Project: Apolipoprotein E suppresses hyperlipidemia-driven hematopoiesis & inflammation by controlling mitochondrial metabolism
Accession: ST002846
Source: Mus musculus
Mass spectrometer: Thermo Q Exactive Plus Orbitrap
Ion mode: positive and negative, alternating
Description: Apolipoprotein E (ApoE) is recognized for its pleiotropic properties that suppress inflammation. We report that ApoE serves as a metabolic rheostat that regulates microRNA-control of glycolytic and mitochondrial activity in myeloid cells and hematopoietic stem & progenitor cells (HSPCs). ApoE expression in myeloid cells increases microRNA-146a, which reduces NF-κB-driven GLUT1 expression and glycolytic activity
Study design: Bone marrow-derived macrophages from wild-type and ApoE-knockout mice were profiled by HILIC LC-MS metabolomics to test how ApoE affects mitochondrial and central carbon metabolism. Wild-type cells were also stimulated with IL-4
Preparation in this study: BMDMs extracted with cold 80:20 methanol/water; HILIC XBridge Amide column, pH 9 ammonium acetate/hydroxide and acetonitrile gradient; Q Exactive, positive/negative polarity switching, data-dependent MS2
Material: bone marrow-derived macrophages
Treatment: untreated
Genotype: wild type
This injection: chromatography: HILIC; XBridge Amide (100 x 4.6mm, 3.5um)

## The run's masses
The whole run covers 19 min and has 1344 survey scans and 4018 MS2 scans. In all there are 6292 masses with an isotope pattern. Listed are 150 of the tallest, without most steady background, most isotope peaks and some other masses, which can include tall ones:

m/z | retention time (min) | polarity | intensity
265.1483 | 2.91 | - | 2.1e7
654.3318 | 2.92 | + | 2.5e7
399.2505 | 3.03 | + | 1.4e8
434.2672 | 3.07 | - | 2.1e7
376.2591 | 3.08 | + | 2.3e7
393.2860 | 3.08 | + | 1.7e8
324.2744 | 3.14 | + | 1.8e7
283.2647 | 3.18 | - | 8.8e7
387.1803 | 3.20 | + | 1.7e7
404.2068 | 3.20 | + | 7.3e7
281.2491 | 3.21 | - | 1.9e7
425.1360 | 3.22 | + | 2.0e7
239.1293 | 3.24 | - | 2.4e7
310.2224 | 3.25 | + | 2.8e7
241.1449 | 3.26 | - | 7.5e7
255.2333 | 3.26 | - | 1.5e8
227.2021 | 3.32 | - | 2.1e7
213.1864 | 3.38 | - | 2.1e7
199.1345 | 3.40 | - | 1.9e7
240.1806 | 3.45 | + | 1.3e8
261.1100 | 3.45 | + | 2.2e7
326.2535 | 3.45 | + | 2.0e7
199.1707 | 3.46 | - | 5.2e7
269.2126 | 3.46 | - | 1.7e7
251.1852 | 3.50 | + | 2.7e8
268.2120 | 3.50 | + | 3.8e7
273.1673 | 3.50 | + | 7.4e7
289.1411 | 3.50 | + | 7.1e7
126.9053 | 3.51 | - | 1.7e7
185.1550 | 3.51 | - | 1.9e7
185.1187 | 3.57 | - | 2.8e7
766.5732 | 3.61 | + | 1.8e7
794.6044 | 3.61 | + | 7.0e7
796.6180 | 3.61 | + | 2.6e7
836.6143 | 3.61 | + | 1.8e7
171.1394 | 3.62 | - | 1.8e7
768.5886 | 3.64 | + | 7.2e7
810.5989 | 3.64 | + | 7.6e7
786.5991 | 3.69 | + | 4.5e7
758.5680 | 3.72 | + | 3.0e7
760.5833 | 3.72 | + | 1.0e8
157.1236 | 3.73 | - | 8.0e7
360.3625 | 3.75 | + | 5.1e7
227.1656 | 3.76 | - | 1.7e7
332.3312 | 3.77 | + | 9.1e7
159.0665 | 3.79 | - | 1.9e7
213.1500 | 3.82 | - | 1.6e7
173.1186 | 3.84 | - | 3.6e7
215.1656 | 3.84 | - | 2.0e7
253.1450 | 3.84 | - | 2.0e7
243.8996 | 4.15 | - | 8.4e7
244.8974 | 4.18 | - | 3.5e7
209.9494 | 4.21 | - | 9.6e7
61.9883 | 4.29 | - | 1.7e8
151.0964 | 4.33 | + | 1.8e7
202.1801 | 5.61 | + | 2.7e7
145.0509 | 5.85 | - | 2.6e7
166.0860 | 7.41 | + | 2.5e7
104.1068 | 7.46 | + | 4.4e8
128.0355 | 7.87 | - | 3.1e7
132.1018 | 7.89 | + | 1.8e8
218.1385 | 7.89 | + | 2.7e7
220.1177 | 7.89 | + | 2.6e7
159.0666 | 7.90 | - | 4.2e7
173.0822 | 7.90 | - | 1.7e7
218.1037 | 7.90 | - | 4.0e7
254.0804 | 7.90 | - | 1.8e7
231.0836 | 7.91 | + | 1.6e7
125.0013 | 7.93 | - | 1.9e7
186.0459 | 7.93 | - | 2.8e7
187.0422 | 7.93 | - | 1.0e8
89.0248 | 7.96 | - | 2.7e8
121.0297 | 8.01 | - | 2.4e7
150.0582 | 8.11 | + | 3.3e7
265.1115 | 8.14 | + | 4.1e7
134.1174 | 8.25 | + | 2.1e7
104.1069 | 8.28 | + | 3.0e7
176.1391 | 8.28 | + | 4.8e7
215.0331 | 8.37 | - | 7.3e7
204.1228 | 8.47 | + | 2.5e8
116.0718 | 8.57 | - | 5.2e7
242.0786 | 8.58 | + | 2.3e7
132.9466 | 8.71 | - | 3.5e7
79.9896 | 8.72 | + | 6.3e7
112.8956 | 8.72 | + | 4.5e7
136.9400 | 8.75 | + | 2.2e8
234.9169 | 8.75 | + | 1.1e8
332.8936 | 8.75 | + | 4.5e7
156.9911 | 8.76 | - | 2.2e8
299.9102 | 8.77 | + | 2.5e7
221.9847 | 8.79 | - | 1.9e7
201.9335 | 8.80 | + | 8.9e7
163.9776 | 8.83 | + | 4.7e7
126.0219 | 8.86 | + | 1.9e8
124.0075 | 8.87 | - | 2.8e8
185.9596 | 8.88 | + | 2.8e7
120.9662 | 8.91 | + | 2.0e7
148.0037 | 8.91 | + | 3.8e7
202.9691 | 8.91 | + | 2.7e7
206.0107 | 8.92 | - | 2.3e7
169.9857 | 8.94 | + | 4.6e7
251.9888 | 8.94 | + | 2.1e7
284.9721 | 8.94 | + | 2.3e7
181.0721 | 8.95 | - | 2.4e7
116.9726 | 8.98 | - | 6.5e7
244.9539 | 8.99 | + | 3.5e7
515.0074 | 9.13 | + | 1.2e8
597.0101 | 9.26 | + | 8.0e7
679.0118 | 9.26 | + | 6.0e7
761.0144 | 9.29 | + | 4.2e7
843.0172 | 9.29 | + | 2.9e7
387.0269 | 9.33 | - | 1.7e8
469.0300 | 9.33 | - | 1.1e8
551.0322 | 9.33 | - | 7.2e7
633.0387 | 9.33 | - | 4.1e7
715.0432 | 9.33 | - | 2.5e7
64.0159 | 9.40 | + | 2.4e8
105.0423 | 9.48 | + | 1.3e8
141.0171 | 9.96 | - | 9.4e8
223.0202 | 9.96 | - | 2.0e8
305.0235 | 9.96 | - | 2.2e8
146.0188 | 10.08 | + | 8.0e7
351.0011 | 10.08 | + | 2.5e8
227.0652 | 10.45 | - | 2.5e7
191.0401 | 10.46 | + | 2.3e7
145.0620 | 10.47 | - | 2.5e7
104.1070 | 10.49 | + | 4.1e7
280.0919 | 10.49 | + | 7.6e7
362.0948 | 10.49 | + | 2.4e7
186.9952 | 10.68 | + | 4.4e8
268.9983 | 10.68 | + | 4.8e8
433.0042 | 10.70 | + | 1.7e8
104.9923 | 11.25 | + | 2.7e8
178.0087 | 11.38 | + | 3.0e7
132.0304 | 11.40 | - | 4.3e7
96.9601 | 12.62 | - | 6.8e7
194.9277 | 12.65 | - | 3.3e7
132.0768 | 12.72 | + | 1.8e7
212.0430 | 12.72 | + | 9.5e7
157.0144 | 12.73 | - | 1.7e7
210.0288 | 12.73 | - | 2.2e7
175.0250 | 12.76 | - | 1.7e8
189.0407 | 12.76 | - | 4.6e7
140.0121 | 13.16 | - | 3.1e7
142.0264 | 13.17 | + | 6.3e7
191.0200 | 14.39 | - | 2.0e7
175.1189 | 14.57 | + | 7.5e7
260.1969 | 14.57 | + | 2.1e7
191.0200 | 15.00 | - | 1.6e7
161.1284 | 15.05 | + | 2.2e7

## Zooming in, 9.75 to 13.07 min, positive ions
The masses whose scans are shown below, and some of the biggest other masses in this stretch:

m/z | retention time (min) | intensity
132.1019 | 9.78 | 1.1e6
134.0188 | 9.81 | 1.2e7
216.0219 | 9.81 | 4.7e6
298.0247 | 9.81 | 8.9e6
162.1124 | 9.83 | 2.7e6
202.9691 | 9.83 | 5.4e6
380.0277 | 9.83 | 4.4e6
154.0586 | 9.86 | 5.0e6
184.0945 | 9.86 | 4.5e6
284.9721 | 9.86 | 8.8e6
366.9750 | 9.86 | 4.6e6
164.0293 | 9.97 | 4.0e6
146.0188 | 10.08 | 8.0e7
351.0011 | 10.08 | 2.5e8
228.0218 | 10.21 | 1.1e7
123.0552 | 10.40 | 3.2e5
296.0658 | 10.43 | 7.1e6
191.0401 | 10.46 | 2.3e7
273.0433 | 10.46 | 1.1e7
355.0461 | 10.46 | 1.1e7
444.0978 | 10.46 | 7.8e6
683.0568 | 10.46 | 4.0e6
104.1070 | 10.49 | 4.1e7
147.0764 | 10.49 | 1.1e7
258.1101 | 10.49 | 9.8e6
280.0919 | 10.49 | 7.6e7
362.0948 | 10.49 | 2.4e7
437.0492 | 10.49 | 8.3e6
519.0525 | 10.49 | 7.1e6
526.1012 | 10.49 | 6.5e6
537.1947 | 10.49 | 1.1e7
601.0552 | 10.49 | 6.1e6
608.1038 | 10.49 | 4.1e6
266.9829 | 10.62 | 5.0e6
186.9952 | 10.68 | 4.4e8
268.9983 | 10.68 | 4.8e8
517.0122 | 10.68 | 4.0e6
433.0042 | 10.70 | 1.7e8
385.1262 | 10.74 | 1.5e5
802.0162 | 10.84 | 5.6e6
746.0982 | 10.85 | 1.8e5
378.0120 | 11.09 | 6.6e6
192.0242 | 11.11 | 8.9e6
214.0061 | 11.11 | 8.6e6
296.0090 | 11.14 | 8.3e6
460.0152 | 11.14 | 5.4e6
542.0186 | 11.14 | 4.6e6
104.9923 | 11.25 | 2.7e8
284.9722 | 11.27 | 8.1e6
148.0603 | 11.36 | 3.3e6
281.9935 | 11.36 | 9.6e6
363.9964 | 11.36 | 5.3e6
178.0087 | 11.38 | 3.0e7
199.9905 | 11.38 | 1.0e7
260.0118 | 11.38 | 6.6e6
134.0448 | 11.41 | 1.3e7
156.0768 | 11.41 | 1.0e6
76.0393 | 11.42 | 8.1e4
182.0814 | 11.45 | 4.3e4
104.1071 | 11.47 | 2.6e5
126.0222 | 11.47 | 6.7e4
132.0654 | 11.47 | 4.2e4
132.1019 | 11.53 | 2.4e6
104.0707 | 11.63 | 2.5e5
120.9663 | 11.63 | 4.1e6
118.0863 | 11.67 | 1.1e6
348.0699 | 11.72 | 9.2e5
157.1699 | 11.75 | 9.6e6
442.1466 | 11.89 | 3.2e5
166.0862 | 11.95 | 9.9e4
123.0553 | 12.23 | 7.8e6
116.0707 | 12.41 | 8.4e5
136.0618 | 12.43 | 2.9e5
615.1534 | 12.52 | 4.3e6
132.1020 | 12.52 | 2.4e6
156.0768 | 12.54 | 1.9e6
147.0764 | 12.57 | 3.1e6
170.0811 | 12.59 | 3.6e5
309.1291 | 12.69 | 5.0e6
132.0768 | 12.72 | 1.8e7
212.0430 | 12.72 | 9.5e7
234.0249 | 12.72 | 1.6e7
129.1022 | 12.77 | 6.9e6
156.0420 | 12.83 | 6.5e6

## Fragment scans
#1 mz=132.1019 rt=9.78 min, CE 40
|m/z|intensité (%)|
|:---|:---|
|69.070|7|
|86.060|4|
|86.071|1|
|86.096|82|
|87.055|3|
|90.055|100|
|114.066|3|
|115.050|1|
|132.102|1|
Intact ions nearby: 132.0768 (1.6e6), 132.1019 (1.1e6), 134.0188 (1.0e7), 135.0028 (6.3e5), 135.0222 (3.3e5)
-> C6H14NO2+; most likely C6H13NO2 as [M+H]+. No structure assigned. Likely class: Carboxylic acids and derivatives.
Peak formulas, by exact mass: 69.070 C5H9+ (CH5NO2 lost); 86.060 C4H8NO+ (C2H6O lost); 86.096 C5H12N+ (CH2O2 lost); 90.055 C3H8NO2+ (C3H6 lost); 132.102 C6H14NO2+ (precursor)
Possible structures for C6H13NO2 [M+H]+ (probability): Leucine, CC(C)CC(N)C(=O)O 27%; Isoleucine, CCC(C)C(N)C(=O)O 6%; other 67%

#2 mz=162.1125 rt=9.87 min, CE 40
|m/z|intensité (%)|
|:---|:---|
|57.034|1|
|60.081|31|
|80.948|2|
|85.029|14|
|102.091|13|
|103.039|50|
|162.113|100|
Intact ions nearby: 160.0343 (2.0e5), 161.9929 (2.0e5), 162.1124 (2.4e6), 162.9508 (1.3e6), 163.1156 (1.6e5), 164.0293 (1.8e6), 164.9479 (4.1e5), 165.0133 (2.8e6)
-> Composition C7H16NO3+; not identified further.
Peak formulas, by exact mass: 60.081 C3H10N+ (C4H6O3 lost); 85.029 C4H5O2+; 102.091 C5H12NO+ (C2H4O2 lost); 103.039 C4H7O3+ (C3H9N lost); 162.113 C7H16NO3+ (precursor)

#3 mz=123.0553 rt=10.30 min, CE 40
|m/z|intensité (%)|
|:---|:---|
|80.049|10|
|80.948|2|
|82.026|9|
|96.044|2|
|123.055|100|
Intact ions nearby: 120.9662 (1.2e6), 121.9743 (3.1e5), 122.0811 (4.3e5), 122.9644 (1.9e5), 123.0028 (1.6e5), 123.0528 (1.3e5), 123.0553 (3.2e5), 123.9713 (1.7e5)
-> Composition C6H7N2O+; not identified further.
Peak formulas, by exact mass: 80.049 C5H6N+ (HNCO lost); 96.044 C5H6NO+ (HCN lost); 123.055 C6H7N2O+ (precursor)

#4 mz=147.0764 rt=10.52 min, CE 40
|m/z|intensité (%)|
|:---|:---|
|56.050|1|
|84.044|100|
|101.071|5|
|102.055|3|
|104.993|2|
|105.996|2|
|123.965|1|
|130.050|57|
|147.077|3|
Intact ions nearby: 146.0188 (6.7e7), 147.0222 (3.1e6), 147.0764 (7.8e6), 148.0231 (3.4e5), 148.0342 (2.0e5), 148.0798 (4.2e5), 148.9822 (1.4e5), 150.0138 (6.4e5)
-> Glutamine, NC(=O)CCC(N)C(=O)O; C5H10N2O3, [M+H]+. No standard was run. Likely class: Carboxylic acids and derivatives.
Peak formulas, by exact mass: 84.044 C4H6NO+ (CH5NO2 lost); 101.071 C4H9N2O+ (CH2O2 lost); 130.050 C5H8NO3+ (NH3 lost); 147.077 C5H11N2O3+ (precursor)
Possible structures for C5H10N2O3 [M+H]+ (probability): Glutamine, NC(=O)CCC(N)C(=O)O 91%; other 9%

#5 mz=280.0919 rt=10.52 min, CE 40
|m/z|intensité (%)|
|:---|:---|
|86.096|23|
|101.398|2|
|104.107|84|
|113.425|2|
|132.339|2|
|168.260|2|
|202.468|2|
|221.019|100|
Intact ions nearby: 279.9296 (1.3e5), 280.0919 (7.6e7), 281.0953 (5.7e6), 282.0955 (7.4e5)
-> Glycero-3-phosphocholine, C[N+](C)(C)CCOP(=O)([O-])OCC(O)CO; C8H20NO6P, [M+Na]+. No standard was run. Likely class: Glycerophospholipids.
Peak formulas, by exact mass: 86.096 C5H12N+ (C3H8NaO6P lost); 104.107 C5H14NO+ choline; 221.019 C5H11NaO6P+ (C3H9N lost)
Possible structures for C8H20NO6P [M+Na]+ (probability): Glycero-3-phosphocholine, C[N+](C)(C)CCOP(=O)([O-])OCC(O)CO 98%; other 2%

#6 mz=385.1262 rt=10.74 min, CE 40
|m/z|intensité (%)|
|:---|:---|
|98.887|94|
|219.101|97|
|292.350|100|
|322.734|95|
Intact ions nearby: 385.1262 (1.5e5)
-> Best ion formula, uncertain: C19H22NaO7+. Much of the strong signal is not assigned to this ion.

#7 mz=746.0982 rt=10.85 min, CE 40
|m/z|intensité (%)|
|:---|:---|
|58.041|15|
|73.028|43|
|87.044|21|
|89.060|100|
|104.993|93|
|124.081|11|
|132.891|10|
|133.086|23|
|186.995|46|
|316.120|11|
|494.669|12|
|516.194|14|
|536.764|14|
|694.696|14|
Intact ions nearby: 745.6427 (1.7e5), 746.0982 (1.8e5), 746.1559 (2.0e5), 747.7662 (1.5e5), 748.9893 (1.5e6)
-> Small ions: 89.060 C4H9O2+, 87.044 C4H7O2+, 73.028 C3H5O2+. Often a marker: 89.060 (polyethylene glycol unit); isomers are possible. No formula scored well. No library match. The spectrum may be mixed.

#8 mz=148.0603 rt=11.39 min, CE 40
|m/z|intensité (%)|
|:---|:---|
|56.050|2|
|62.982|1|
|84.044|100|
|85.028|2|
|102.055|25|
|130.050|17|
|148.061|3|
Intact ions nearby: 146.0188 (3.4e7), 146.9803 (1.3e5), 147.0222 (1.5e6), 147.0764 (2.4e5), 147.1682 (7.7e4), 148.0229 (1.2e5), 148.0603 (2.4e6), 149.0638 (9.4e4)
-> Level 2: glutamic acid | C5H9NO4 | [M+H]+ | NC(CCC(=O)O)C(=O)O. (Organic acids and derivatives / Carboxylic acids and derivatives).
Peak formulas, by exact mass: 56.050 C3H6N+ (C2H4O4 lost); 84.044 C4H6NO+ (CH2O2 + H2O lost); 85.028 C4H5O2+ (CH5NO2 lost); 102.055 C4H8NO2+ (CH2O2 lost); 130.050 C5H8NO3+ (H2O lost); 148.061 C5H10NO4+ (precursor)

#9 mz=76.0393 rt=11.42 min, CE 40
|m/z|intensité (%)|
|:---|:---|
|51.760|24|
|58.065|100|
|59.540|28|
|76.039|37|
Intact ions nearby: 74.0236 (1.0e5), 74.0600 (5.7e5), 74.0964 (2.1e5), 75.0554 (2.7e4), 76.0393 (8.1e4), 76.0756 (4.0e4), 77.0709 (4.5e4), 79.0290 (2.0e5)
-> Best ion formula, uncertain: C2H6NO2+. This scan alone may not settle the call. Much of the strong signal is not assigned to this ion.

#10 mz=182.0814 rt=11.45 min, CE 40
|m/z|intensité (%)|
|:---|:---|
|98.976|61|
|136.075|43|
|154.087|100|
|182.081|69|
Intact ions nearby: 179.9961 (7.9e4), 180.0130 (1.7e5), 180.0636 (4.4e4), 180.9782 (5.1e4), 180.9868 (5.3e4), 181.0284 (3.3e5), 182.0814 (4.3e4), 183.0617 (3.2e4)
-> C9H12NO3+; most likely C9H11NO3 as [M+H]+. No structure assigned.
Peak formulas, by exact mass: 136.075 C8H10NO+ (CH2O2 lost); 154.087 C8H12NO2+ (CO lost); 182.081 C9H12NO3+ (precursor)
Possible structures for C9H11NO3 [M+H]+ (probability): C=C1COC(=O)C2CCCN2C1=O 14%; C=CCN1CC(=O)C(=C=O)C1CO 4%; other 82%

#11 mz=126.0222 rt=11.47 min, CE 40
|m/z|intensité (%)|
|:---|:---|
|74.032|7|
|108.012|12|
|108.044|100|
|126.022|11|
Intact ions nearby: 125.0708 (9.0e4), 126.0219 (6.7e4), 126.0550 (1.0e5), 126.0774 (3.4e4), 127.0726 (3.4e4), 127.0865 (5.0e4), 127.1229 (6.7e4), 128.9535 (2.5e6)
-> Best ion formula, uncertain: C2H8NO3S+. The spectrum may be mixed.

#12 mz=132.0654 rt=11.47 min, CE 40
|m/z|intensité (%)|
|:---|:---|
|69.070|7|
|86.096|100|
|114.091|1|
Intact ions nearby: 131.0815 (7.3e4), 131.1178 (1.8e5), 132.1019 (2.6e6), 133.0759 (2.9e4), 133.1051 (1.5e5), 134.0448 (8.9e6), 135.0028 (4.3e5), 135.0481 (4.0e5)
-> Best ion formula, uncertain: C5H10NO3+. Much of the strong signal is not assigned to this ion. The spectrum may be mixed.

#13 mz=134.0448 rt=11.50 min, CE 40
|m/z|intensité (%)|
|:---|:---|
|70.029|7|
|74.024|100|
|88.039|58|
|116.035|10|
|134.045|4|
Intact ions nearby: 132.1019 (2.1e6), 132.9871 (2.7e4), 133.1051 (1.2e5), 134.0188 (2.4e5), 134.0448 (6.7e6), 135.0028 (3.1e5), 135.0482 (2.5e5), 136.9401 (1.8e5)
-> Aspartic acid, NC(CC(=O)O)C(=O)O; C4H7NO4, [M+H]+. No standard was run. Likely class: Carboxylic acids and derivatives.
Peak formulas, by exact mass: 70.029 C3H4NO+ (CH2O2 + H2O lost); 74.024 C2H4NO2+ (C2H4O2 lost); 88.039 C3H6NO2+ (CH2O2 lost); 116.035 C4H6NO3+ (H2O lost); 134.045 C4H8NO4+ (precursor)
Possible structures for C4H7NO4 [M+H]+ (probability): Aspartic acid, NC(CC(=O)O)C(=O)O 97%; other 3%

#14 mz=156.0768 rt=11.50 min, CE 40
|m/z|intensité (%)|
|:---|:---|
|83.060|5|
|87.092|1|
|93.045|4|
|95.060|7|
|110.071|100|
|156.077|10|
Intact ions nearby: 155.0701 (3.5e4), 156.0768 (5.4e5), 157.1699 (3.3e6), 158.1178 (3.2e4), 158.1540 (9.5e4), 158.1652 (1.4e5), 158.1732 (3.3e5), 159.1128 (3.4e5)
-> [M+H]+ of C6H9N3O2, probably histidine, NC(Cc1c[nH]cn1)C(=O)O. Likely class: Carboxylic acids and derivatives.
Peak formulas, by exact mass: 83.060 C4H7N2+ (C2H3NO2 lost); 95.060 C5H7N2+ (CH3NO2 lost); 110.071 C5H8N3+ histidine immonium; 156.077 C6H10N3O2+ (precursor)
Possible structures for C6H9N3O2 [M+H]+ (probability): histidine, NC(Cc1c[nH]cn1)C(=O)O 76%; other 24%

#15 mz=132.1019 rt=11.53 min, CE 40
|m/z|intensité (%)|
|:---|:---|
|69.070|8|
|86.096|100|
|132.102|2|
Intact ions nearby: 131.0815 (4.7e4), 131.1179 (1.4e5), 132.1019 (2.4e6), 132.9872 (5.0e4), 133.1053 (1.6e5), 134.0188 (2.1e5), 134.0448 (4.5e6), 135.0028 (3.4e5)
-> Tentatively Isoleucine, CCC(C)C(N)C(=O)O or a related isomer (C6H13NO2, [M+H]+). Likely class: Carboxylic acids and derivatives.
Peak formulas, by exact mass: 69.070 C5H9+ (CH5NO2 lost); 86.096 C5H12N+ (CH2O2 lost); 132.102 C6H14NO2+ (precursor)
Possible structures for C6H13NO2 [M+H]+ (probability): Isoleucine, CCC(C)C(N)C(=O)O 26%; Leucine, CC(C)CC(N)C(=O)O 9%; Norleucine, CCCCC(N)C(=O)O 3%; other 62%

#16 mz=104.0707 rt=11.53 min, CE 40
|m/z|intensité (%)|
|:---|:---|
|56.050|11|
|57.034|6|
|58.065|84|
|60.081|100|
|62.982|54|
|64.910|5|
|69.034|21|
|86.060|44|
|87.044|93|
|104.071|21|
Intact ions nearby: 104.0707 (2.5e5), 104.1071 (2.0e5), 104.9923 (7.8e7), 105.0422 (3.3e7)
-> C4H10NO2+; most likely C4H9NO2 as [M+H]+. No structure assigned. The spectrum may be mixed.
Peak formulas, by exact mass: 56.050 C3H6N+ (CH4O2 lost); 57.034 C3H5O+ (CH5NO lost); 58.065 C3H8N+ (CH2O2 lost); 60.081 C3H10N+ (CO2 lost); 69.034 C4H5O+ (H2O + NH3 lost); 86.060 C4H8NO+ (H2O lost); 87.044 C4H7O2+ (NH3 lost); 104.071 C4H10NO2+ (precursor)

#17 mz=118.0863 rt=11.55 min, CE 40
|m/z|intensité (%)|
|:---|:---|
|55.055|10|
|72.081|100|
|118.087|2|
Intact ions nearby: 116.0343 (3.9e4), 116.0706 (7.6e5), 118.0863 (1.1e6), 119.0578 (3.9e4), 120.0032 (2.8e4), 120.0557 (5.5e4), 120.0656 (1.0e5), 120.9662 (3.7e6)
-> Composition C5H12NO2+; not identified further. Likely class: Carboxylic acids and derivatives.
Peak formulas, by exact mass: 55.055 C4H7+ (CH5NO2 lost); 72.081 C4H10N+ (CH2O2 lost); 118.087 C5H12NO2+ (precursor)

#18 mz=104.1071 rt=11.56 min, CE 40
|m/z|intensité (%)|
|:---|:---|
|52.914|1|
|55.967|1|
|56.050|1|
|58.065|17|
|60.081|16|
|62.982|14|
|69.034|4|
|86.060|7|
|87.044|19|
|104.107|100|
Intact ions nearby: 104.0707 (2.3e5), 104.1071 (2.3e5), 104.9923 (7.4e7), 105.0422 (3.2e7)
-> Composition C5H14NO+; not identified further. The spectrum may be mixed.

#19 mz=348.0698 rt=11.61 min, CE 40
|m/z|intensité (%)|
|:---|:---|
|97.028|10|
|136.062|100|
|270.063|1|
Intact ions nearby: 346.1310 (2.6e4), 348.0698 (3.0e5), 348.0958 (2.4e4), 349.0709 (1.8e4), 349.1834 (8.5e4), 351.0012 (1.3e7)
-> Tentatively adenosine 5'-monophosphate, Nc1ncnc2c1ncn2C1OC(COP(=O)(O)O)C(O)C1O or a related isomer (C10H14N5O7P, [M+H]+).
Peak formulas, by exact mass: 97.028 C5H5O2+; 136.062 C5H6N5+
Possible structures for C10H14N5O7P [M+H]+ (probability): adenosine 5'-monophosphate, Nc1ncnc2c1ncn2C1OC(COP(=O)(O)O)C(O)C1O 48%; 2'-Adenylic acid, Nc1ncnc2c1ncn2C1OC(CO)C(O)C1OP(=O)(O)O 11%; 7-(5-O-phosphono-ribofuranosyl)-7H-purin-2-amine, N=c1nc2ncn(C3OC(COP(=O)(O)O)C(O)C3O)c2c[nH]1 4%; other 37%

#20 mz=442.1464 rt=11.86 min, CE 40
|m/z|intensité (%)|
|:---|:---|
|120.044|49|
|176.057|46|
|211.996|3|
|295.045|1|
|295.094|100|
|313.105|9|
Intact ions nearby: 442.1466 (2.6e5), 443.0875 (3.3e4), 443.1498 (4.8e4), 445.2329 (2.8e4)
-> folic acid, Nc1nc(=O)c2nc(CNc3ccc(C(=O)NC(CCC(=O)O)C(=O)O)cc3)cnc2[nH]1; C19H19N7O6, [M+H]+. No standard was run. Likely class: Carboxylic acids and derivatives.
Peak formulas, by exact mass: 120.044 C7H6NO+; 176.057 C7H6N5O+; 313.105 C14H13N6O3+ (C5H7NO3 lost)
Possible structures for C19H19N7O6 [M+H]+ (probability): folic acid, Nc1nc(=O)c2nc(CNc3ccc(C(=O)NC(CCC(=O)O)C(=O)O)cc3)cnc2[nH]1 98%; other 2%

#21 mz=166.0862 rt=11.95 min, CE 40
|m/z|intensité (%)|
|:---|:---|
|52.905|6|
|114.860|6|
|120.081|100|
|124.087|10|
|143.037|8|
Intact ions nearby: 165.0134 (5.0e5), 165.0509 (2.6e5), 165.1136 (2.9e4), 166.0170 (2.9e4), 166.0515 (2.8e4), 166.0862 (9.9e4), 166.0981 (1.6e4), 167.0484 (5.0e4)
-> C9H12NO2+; most likely C9H11NO2 as [M+H]+. No structure assigned.
Peak formulas, by exact mass: 120.081 C8H10N+ (CH2O2 lost)
Possible structures for C9H11NO2 [M+H]+ (probability): Phenylalanine, NC(Cc1ccccc1)C(=O)O 30%; other 70%

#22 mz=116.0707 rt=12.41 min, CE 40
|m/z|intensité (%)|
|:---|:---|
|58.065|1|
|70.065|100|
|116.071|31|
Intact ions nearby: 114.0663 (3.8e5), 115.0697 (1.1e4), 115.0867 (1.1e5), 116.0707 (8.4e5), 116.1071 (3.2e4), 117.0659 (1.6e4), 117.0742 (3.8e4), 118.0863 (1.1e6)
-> Tentatively Proline, O=C(O)C1CCCN1 (C5H9NO2, [M+H]+). Likely class: Carboxylic acids and derivatives.
Peak formulas, by exact mass: 70.065 C4H8N+ (CH2O2 lost); 116.071 C5H10NO2+ (precursor)
Possible structures for C5H9NO2 [M+H]+ (probability): Proline, O=C(O)C1CCCN1 52%; other 48%

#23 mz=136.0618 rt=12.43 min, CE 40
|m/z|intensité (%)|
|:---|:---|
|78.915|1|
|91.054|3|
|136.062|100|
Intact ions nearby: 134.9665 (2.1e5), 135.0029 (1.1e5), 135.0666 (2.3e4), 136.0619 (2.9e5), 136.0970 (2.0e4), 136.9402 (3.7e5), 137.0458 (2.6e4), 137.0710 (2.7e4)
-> Composition C5H6N5+; not identified further. This scan alone may not settle the call.

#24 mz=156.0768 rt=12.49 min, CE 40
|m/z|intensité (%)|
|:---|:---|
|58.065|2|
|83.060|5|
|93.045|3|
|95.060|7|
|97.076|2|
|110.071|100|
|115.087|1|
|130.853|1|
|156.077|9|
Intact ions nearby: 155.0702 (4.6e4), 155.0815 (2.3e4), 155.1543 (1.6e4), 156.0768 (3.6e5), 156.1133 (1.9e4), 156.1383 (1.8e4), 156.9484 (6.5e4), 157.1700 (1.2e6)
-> [M+H]+ of C6H9N3O2, probably histidine, NC(Cc1c[nH]cn1)C(=O)O. Likely class: Carboxylic acids and derivatives.
Peak formulas, by exact mass: 83.060 C4H7N2+ (C2H3NO2 lost); 95.060 C5H7N2+ (CH3NO2 lost); 110.071 C5H8N3+ histidine immonium; 156.077 C6H10N3O2+ (precursor)
Possible structures for C6H9N3O2 [M+H]+ (probability): histidine, NC(Cc1c[nH]cn1)C(=O)O 75%; other 25%

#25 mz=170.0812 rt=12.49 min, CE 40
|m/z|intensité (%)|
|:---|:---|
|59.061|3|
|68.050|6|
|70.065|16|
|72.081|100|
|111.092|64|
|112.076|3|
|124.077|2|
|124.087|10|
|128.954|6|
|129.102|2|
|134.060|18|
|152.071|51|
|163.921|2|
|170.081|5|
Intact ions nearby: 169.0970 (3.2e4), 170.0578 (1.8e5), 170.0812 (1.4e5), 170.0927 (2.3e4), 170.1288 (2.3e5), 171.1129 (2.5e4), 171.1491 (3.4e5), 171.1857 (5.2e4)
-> Tentatively pyridoxine, Cc1ncc(CO)c(CO)c1O (C8H11NO3, [M+H]+). The spectrum may be mixed.
Peak formulas, by exact mass: 68.050 C4H6N+ (C4H6O3 lost); 70.065 C4H8N+ (C4H4O3 lost); 72.081 C4H10N+ (C4H2O3 lost); 134.060 C8H8NO+ (2 H2O lost); 152.071 C8H10NO2+ (H2O lost); 170.081 C8H12NO3+ (precursor)
Possible structures for C8H11NO3 [M+H]+ (probability): pyridoxine, Cc1ncc(CO)c(CO)c1O 62%; 1-[3,4-bis(hydroxymethyl)-1H-pyrrol-2-yl]ethanone, CC(=O)c1[nH]cc(CO)c1CO 4%; other 34%

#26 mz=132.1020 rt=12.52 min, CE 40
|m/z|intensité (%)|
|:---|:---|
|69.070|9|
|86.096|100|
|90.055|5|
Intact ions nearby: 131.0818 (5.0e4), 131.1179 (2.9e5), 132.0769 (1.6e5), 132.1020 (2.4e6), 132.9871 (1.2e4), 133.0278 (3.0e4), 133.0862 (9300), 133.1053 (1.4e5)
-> Tentatively Leucine, CC(C)CC(N)C(=O)O or a related isomer (C6H13NO2, [M+H]+). Likely class: Carboxylic acids and derivatives.
Peak formulas, by exact mass: 69.070 C5H9+ (CH5NO2 lost); 86.096 C5H12N+ (CH2O2 lost); 90.055 C3H8NO2+ (C3H6 lost)
Possible structures for C6H13NO2 [M+H]+ (probability): Leucine, CC(C)CC(N)C(=O)O 31%; Isoleucine, CCC(C)C(N)C(=O)O 10%; other 59%

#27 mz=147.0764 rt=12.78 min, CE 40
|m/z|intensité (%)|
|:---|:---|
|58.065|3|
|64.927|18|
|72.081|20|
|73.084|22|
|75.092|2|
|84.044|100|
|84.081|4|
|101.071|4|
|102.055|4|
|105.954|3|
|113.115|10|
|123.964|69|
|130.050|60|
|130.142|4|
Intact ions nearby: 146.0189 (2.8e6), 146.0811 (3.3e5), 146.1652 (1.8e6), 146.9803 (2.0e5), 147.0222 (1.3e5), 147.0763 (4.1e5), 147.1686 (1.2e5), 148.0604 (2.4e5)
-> [M+H]+ of C5H10N2O3, probably Glutamine, NC(=O)CCC(N)C(=O)O. Likely class: Carboxylic acids and derivatives. The spectrum may be mixed.
Peak formulas, by exact mass: 72.081 C4H10N+ (CHNO3 lost); 84.044 C4H6NO+ (CH5NO2 lost); 102.055 C4H8NO2+ (CH3NO lost); 130.050 C5H8NO3+ (NH3 lost)
Possible structures for C5H10N2O3 [M+H]+ (probability): Glutamine, NC(=O)CCC(N)C(=O)O 86%; other 14%

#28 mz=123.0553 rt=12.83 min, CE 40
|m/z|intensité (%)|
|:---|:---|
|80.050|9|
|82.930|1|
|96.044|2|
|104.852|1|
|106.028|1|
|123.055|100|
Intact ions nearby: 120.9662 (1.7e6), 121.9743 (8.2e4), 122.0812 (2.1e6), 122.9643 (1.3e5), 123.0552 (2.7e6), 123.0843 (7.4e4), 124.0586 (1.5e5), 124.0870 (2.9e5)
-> Likely Nicotinamide, NC(=O)c1cccnc1 or a close isomer (C6H6N2O, [M+H]+). Likely class: Pyridines and derivatives.
Peak formulas, by exact mass: 80.050 C5H6N+ (HNCO lost); 96.044 C5H6NO+ (HCN lost); 106.028 C6H4NO+ (NH3 lost); 123.055 C6H7N2O+ (precursor)
Possible structures for C6H6N2O [M+H]+ (probability): Nicotinamide, NC(=O)c1cccnc1 45%; other 55%

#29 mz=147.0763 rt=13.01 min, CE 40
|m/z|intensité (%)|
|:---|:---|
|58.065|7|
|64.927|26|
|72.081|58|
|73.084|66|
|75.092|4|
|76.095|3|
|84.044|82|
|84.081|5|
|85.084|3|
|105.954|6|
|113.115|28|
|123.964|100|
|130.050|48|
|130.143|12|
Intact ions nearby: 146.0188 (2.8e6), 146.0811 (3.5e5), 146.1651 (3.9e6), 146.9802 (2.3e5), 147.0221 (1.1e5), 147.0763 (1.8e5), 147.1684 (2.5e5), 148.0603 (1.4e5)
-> Composition C5H11N2O3+; not identified further. This scan alone may not settle the call. Much of the strong signal is not assigned to this ion. The spectrum may be mixed.

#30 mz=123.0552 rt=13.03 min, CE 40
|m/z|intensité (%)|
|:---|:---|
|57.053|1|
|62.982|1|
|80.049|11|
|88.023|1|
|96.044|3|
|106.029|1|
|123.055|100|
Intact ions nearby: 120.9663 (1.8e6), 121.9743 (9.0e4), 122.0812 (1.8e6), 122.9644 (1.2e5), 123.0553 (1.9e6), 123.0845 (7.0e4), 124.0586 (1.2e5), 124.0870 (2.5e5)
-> Tentatively Nicotinamide, NC(=O)c1cccnc1 or a related isomer (C6H6N2O, [M+H]+). Likely class: Pyridines and derivatives.
Peak formulas, by exact mass: 80.049 C5H6N+ (HNCO lost); 96.044 C5H6NO+ (HCN lost); 106.029 C6H4NO+ (NH3 lost); 123.055 C6H7N2O+ (precursor)
Possible structures for C6H6N2O [M+H]+ (probability): Nicotinamide, NC(=O)c1cccnc1 45%; other 55%

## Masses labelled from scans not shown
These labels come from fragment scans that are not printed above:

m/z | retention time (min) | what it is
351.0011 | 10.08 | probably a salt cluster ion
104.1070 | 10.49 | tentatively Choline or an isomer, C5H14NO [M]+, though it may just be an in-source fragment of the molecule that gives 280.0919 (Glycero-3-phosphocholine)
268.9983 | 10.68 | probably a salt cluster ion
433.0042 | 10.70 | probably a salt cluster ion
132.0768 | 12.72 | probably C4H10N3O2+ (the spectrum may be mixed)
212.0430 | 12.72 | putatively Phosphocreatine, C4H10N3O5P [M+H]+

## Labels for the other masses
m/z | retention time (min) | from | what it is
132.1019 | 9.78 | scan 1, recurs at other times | probably C6H13NO2 [M+H]+ (perhaps background, or a peak's tail)
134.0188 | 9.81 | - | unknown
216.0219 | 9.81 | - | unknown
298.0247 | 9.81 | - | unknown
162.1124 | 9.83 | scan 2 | C7H16NO3+
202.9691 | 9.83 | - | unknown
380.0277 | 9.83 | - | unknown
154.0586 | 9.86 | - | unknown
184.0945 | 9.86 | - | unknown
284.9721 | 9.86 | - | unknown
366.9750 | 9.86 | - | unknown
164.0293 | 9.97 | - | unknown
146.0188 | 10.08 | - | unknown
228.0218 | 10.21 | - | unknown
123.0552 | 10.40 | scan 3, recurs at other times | C6H7N2O+ (perhaps background, or a peak's tail)
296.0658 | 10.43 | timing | probably [M+K]+ of the molecule that gives 280.0919 (Glycero-3-phosphocholine)
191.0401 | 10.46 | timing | probably [M+2Na-H]+ of the molecule that gives 147.0764 (Glutamine)
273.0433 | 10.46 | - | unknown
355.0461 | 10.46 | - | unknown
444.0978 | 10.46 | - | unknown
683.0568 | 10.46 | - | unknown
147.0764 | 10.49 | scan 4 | Glutamine, C5H10N2O3 [M+H]+
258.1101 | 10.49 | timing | probably [M+H]+ of the molecule that gives 280.0919 (Glycero-3-phosphocholine)
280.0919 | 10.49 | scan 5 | Glycero-3-phosphocholine, C8H20NO6P [M+Na]+
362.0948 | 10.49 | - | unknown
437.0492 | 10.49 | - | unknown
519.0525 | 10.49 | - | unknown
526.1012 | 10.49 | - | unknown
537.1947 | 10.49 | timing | probably [2M+Na]+ of the molecule that gives 280.0919 (Glycero-3-phosphocholine)
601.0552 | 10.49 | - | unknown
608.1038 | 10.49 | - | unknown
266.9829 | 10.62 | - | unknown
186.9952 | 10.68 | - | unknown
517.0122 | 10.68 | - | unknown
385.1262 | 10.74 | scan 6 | tentatively C19H22NaO7+ (the spectrum may be mixed)
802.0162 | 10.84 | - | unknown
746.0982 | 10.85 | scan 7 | unknown
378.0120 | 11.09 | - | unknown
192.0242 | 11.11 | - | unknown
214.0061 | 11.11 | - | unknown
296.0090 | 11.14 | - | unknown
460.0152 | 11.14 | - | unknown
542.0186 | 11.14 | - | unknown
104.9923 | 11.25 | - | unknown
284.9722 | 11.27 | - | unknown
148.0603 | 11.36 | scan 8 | putatively glutamic acid, C5H9NO4 [M+H]+
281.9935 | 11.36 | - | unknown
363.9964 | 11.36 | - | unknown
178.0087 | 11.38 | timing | probably [M+2Na-H]+ of the molecule that gives 134.0448 (Aspartic acid)
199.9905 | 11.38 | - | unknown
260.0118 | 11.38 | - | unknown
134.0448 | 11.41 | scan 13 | Aspartic acid, C4H7NO4 [M+H]+
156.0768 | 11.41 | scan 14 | likely histidine, C6H9N3O2 [M+H]+
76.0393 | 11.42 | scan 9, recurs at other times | tentatively C2H6NO2+ (the spectrum may be mixed) (perhaps background, or a peak's tail)
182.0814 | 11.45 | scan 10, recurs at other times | probably C9H11NO3 [M+H]+ (perhaps background, or a peak's tail)
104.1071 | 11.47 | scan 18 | probably C5H14NO+ (the spectrum may be mixed)
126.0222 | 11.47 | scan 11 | tentatively C2H8NO3S+ (the spectrum may be mixed)
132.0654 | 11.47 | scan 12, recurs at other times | tentatively C5H10NO3+ (the spectrum may be mixed) (perhaps background, or a peak's tail)
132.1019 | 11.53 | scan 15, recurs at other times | tentatively Isoleucine or an isomer, C6H13NO2 [M+H]+ (perhaps background, or a peak's tail)
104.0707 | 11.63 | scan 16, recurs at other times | probably C4H9NO2 [M+H]+ (the spectrum may be mixed) (perhaps background, or a peak's tail)
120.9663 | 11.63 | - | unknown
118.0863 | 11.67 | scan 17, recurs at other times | C5H12NO2+ (perhaps background, or a peak's tail)
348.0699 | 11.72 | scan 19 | tentatively adenosine 5'-monophosphate or an isomer, C10H14N5O7P [M+H]+
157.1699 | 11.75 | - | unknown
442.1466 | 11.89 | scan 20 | folic acid, C19H19N7O6 [M+H]+
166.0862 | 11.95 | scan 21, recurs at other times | probably C9H11NO2 [M+H]+ (perhaps background, or a peak's tail)
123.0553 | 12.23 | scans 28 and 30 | likely Nicotinamide or an isomer, C6H6N2O [M+H]+
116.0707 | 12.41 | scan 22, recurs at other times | tentatively Proline, C5H9NO2 [M+H]+ (perhaps background, or a peak's tail)
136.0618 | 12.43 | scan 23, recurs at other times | probably C5H6N5+ (perhaps background, or a peak's tail)
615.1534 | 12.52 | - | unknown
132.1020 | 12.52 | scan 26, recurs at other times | tentatively Leucine or an isomer, C6H13NO2 [M+H]+ (perhaps background, or a peak's tail)
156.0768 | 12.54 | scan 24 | likely histidine, C6H9N3O2 [M+H]+
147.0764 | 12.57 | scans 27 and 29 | likely Glutamine, C5H10N2O3 [M+H]+ (the spectrum may be mixed)
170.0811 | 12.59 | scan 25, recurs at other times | tentatively pyridoxine, C8H11NO3 [M+H]+ (the spectrum may be mixed) (perhaps background, or a peak's tail)
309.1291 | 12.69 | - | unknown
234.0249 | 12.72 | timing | probably [M+Na]+ of the molecule that gives 212.0430 (putatively Phosphocreatine)
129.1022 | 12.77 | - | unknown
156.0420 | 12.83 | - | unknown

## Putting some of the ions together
- At 10.49 min, 4 masses probably come from one molecule, Glycero-3-phosphocholine (C8H20NO6P): 280.0919 [M+Na]+, 258.1101 [M+H]+, 296.0658 [M+K]+ and 537.1947 [2M+Na]+.
- At 10.49 min, 2 masses probably come from one molecule, Glutamine (C5H10N2O3): 147.0764 [M+H]+ and 191.0401 [M+2Na-H]+.
- At 11.41 min, 2 masses probably come from one molecule, Aspartic acid (C4H7NO4): 134.0448 [M+H]+ and 178.0087 [M+2Na-H]+.
- At 12.72 min, 2 masses probably come from one molecule, putatively Phosphocreatine (C4H10N3O5P): 212.0430 [M+H]+ and 234.0249 [M+Na]+.